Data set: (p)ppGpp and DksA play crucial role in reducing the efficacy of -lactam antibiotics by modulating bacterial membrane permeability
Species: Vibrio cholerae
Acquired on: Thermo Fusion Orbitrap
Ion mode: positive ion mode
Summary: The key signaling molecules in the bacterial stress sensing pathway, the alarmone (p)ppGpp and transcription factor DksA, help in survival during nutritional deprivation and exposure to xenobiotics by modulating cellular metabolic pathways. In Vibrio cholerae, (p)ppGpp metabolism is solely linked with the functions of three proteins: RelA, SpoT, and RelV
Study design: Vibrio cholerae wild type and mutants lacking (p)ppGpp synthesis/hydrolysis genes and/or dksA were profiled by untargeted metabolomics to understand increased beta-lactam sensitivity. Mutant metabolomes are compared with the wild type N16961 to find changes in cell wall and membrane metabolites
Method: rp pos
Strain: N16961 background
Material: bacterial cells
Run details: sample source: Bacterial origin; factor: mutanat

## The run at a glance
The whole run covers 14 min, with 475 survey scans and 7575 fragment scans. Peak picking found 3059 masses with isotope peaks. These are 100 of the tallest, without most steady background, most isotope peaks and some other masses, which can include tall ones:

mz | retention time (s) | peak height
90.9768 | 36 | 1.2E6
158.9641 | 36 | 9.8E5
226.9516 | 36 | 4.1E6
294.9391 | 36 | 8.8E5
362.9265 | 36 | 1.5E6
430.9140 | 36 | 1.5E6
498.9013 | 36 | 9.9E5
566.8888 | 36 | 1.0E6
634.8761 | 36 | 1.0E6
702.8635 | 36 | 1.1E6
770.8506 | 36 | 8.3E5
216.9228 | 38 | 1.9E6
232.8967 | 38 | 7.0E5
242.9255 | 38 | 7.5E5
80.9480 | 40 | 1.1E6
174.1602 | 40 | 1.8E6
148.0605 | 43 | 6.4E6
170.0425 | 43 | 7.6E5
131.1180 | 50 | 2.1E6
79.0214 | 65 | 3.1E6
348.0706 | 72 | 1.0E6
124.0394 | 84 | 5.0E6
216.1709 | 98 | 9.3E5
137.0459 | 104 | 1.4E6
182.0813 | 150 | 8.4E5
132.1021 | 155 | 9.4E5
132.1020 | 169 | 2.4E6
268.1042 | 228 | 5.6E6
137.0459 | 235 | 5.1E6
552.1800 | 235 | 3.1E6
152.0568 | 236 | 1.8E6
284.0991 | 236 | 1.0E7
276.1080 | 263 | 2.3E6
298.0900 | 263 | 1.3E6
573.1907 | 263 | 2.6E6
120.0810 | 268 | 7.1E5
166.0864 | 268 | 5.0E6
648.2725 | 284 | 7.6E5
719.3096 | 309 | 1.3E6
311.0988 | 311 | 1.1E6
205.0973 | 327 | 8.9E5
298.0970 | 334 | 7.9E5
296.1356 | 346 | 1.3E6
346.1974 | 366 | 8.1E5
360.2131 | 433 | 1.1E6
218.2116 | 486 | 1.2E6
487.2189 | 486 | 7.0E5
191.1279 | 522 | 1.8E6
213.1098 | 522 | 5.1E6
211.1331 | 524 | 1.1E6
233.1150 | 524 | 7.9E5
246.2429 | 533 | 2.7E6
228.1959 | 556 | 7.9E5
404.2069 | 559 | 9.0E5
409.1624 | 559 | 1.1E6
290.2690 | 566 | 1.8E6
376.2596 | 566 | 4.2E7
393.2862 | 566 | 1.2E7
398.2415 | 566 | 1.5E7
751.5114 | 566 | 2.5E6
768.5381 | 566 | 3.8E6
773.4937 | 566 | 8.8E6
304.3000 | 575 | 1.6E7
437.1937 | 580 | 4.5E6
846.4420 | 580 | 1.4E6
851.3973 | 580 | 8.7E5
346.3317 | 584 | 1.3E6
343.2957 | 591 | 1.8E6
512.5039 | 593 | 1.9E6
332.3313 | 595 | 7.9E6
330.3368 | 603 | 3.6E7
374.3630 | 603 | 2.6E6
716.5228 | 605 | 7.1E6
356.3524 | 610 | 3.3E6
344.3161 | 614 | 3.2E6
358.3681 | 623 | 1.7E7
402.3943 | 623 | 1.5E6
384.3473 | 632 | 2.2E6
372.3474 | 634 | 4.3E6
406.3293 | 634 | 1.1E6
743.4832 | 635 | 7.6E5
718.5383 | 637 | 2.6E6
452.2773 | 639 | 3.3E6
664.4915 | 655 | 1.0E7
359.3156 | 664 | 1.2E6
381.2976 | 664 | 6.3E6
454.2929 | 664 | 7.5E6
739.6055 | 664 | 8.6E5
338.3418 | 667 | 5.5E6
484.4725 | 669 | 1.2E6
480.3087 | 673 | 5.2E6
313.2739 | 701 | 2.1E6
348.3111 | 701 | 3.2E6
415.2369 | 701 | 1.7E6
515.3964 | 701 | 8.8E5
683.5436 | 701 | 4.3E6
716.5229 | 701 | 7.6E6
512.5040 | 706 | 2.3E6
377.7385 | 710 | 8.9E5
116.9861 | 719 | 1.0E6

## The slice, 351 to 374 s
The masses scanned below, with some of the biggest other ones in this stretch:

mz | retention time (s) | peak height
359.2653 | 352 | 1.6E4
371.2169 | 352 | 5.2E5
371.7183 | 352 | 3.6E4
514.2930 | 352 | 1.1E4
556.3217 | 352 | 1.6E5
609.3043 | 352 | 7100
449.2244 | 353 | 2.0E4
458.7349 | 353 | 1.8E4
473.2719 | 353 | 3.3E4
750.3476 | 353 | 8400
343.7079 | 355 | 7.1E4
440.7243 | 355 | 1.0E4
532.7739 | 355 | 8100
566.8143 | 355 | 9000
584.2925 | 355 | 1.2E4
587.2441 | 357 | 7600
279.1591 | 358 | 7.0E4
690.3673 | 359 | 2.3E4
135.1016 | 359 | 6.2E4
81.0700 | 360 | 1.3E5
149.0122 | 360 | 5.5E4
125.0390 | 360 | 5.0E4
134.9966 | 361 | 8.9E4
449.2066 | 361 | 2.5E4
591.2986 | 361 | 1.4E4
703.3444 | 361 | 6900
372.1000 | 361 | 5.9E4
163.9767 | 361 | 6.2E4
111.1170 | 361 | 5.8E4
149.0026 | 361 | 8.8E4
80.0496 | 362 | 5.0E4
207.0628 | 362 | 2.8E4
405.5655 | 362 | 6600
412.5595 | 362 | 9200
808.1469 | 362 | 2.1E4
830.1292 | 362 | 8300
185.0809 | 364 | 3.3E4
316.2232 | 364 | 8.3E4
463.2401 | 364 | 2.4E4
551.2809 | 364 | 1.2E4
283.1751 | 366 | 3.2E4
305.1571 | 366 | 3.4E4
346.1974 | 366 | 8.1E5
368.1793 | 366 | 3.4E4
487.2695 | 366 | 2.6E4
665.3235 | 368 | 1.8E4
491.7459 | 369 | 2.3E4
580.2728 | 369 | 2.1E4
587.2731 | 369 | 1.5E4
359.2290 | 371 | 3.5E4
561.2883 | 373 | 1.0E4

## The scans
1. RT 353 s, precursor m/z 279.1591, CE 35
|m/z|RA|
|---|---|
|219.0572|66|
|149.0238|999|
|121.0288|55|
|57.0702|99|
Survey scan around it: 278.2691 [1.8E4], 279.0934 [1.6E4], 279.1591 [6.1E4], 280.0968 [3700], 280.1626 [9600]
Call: Likely Dibutyl phthalate, CCCCOC(=O)c1ccccc1C(=O)OCCCC or a close isomer (C16H22O4, [M+H]+). Estimated probability 0.82. Class: Benzene and substituted derivatives.
Assigned peaks:
- 149.0238 C8H5O3+
- 121.0288 C7H5O2+
- 57.0702 C4H9+

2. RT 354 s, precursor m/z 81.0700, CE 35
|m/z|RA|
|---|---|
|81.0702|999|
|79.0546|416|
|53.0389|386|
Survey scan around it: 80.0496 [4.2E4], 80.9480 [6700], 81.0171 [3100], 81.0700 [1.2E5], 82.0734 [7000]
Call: Ion formula C6H9+; adduct and structure open. May be an in-source fragment.

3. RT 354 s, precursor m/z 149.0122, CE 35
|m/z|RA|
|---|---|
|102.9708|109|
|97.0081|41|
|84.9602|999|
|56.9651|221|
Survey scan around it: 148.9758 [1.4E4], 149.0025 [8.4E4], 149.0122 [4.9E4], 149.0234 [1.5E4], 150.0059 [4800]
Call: Reads as calcium adduct ion (CaC3H9O4+). Estimated probability 0.96. The spectrum may be mixed.

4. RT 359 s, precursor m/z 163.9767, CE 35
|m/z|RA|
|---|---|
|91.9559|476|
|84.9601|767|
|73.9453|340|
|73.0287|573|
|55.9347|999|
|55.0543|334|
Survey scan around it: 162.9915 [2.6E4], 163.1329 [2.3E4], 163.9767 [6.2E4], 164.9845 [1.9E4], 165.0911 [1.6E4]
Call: Likely inorganic or metal-containing ion. Estimated probability 0.80.

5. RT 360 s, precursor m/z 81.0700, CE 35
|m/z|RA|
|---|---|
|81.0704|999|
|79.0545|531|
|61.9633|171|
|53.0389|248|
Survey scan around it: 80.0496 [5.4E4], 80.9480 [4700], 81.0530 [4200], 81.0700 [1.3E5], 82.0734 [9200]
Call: Ion formula C6H9+; adduct and structure open. A better scan would help confirm this.

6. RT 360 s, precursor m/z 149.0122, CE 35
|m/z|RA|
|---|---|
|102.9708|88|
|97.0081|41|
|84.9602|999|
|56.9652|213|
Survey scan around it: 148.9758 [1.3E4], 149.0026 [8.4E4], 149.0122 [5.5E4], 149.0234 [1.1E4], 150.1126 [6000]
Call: Reads as calcium adduct ion (CaC3H9O4+). Estimated probability 0.96. The spectrum may be mixed.

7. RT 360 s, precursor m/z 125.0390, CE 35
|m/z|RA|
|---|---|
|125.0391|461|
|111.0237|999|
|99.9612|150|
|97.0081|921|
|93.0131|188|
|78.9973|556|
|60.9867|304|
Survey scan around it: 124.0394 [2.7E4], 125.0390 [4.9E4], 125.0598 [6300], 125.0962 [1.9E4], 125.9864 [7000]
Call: Reads as aluminium adduct ion (AlC2H10O4+). Estimated probability 0.86.

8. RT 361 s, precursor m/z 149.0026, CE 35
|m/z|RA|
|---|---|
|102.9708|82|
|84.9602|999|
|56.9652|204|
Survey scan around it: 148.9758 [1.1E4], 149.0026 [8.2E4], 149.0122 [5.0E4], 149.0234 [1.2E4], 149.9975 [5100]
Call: Reads as calcium adduct ion (CaC5H5N2O+). Estimated probability 0.70.

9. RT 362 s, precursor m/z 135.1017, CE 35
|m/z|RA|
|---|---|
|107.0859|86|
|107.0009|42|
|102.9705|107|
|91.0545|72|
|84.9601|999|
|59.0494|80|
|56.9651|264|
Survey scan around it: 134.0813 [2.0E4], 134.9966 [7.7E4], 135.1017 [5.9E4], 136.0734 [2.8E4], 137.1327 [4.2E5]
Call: Best ion formula, uncertain: C6H15O3+. Much of the strong signal is not assigned to this ion. The spectrum may be mixed.

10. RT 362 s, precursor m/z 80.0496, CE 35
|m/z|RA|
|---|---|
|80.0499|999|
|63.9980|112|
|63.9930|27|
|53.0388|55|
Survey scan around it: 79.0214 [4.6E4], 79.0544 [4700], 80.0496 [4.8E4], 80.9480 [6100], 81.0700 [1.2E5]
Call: Ion formula C5H6N+; adduct and structure open. A better scan would help confirm this.

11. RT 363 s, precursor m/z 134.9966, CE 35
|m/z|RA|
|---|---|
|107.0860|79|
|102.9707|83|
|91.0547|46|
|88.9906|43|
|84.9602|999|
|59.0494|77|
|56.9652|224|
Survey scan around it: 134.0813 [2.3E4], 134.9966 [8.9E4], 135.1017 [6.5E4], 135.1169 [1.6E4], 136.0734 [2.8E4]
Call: Reads as calcium adduct ion (CaC2H7O4+). Estimated probability 0.78. The spectrum may be mixed.

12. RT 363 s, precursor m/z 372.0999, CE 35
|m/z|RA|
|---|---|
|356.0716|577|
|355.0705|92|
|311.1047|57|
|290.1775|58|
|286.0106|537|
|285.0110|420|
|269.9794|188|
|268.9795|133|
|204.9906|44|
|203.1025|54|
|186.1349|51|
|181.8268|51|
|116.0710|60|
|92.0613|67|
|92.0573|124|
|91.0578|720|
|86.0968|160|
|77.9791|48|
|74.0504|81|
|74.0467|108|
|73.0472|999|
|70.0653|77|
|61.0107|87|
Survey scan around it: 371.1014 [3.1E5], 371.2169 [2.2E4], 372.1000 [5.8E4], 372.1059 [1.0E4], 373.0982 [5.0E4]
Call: Low-mass fragments fit 116.0710 C5H10NO2+, 86.0968 C5H12N+, 70.0653 C4H8N+. Often a marker: 86.0968 (leucine or isoleucine immonium); isomers are possible. No formula scored well. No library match.

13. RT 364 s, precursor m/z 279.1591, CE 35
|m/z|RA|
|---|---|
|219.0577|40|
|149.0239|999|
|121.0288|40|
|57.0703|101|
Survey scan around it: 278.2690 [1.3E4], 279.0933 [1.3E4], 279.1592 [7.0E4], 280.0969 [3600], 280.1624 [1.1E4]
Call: Likely Dibutyl phthalate, CCCCOC(=O)c1ccccc1C(=O)OCCCC or a close isomer (C16H22O4, [M+H]+). Estimated probability 0.81.
Assigned peaks:
- 149.0239 C8H5O3+
- 121.0288 C7H5O2+
- 57.0703 C4H9+

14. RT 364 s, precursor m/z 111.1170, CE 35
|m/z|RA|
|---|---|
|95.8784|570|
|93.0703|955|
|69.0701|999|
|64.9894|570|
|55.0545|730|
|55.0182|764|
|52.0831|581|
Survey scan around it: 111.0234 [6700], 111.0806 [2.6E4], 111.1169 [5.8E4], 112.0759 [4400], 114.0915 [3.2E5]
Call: Ion formula C8H15+; adduct and structure open. Much of the strong signal is not assigned to this ion.

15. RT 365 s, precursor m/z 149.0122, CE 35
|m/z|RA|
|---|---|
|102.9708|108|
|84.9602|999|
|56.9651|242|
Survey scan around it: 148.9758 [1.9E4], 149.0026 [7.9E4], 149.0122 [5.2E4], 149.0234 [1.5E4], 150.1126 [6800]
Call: Reads as calcium adduct ion (CaC3H9O4+). Estimated probability 0.96. The spectrum may be mixed.

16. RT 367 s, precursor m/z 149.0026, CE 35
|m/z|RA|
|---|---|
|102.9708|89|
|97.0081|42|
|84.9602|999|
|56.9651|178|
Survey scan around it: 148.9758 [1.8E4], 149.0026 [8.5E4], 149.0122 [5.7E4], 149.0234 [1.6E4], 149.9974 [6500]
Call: Reads as calcium adduct ion (CaC5H5N2O+). Estimated probability 0.70. The spectrum may be mixed.

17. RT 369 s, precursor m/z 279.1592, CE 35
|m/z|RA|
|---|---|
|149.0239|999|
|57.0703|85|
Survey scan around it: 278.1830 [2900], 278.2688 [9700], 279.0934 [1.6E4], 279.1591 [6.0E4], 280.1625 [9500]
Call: Likely Dibutyl phthalate, CCCCOC(=O)c1ccccc1C(=O)OCCCC or a close isomer (C16H22O4, [M+H]+). Estimated probability 0.82.
Assigned peaks:
- 149.0239 C8H5O3+
- 57.0703 C4H9+

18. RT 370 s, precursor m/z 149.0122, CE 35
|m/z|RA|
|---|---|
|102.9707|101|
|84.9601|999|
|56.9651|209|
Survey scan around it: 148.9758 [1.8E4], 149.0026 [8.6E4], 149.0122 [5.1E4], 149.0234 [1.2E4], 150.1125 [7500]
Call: Reads as calcium adduct ion (CaC3H9O4+). Estimated probability 0.96. The spectrum may be mixed.

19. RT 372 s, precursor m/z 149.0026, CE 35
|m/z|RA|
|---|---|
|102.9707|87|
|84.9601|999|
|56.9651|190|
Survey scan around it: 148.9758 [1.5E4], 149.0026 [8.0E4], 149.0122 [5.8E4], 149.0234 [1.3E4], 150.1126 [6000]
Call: Reads as calcium adduct ion (CaC5H5N2O+). Estimated probability 0.70. The spectrum may be mixed.

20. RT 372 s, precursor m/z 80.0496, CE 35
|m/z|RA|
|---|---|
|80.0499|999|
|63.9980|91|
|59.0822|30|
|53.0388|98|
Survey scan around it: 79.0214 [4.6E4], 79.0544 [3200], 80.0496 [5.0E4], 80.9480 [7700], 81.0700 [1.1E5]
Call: Ion formula C5H6N+; adduct and structure open.

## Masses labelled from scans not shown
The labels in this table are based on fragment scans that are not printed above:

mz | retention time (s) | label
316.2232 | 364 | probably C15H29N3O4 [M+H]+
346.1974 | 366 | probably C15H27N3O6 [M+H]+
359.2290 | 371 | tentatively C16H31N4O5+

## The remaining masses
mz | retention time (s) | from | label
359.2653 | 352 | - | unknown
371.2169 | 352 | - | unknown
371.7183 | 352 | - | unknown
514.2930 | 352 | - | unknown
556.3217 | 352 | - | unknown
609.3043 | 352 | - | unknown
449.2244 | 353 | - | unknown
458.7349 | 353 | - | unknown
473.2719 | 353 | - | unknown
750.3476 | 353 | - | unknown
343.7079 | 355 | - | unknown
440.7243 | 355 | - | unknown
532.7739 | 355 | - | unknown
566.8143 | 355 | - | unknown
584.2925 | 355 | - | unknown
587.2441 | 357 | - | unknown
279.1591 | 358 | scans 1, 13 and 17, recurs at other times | likely Dibutyl phthalate or an isomer, C16H22O4 [M+H]+, usually a lab contaminant (perhaps background, or a peak's tail)
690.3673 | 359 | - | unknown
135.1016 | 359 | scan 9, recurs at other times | tentatively C6H15O3+ (the spectrum may be mixed) (perhaps background, or a peak's tail)
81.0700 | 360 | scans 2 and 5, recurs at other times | probably C6H9+ (perhaps background, or a peak's tail)
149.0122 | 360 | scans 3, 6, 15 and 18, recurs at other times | probably a calcium adduct ion (perhaps background, or a peak's tail)
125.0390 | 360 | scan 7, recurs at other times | probably an aluminium adduct ion (perhaps background, or a peak's tail)
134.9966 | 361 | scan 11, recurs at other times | probably a calcium adduct ion (perhaps background, or a peak's tail)
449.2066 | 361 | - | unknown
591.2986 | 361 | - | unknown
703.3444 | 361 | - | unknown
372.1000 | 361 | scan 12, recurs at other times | unknown (perhaps background, or a peak's tail)
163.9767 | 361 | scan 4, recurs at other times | probably an inorganic or metal-containing ion (perhaps background, or a peak's tail)
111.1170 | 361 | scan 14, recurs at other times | probably C8H15+ (the spectrum may be mixed) (perhaps background, or a peak's tail)
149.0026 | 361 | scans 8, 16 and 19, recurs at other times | probably a calcium adduct ion (perhaps background, or a peak's tail)
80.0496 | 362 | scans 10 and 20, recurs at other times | probably C5H6N+ (perhaps background, or a peak's tail)
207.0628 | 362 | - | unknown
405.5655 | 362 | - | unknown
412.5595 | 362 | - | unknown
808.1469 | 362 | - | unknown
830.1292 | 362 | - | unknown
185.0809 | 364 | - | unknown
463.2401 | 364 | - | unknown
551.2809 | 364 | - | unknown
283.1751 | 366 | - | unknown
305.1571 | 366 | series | probably a PEG-type polymer or detergent, in a series 44.026 Da apart in neutral mass
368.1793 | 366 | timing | probably [M+Na]+ of the molecule that gives 346.1974 (C15H27N3O6)
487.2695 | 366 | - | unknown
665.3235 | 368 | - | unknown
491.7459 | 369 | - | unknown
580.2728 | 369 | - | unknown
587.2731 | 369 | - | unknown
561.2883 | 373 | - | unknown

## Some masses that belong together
- At 366 s, 2 masses probably come from one molecule, C15H27N3O6: 346.1974 [M+H]+ and 368.1793 [M+Na]+.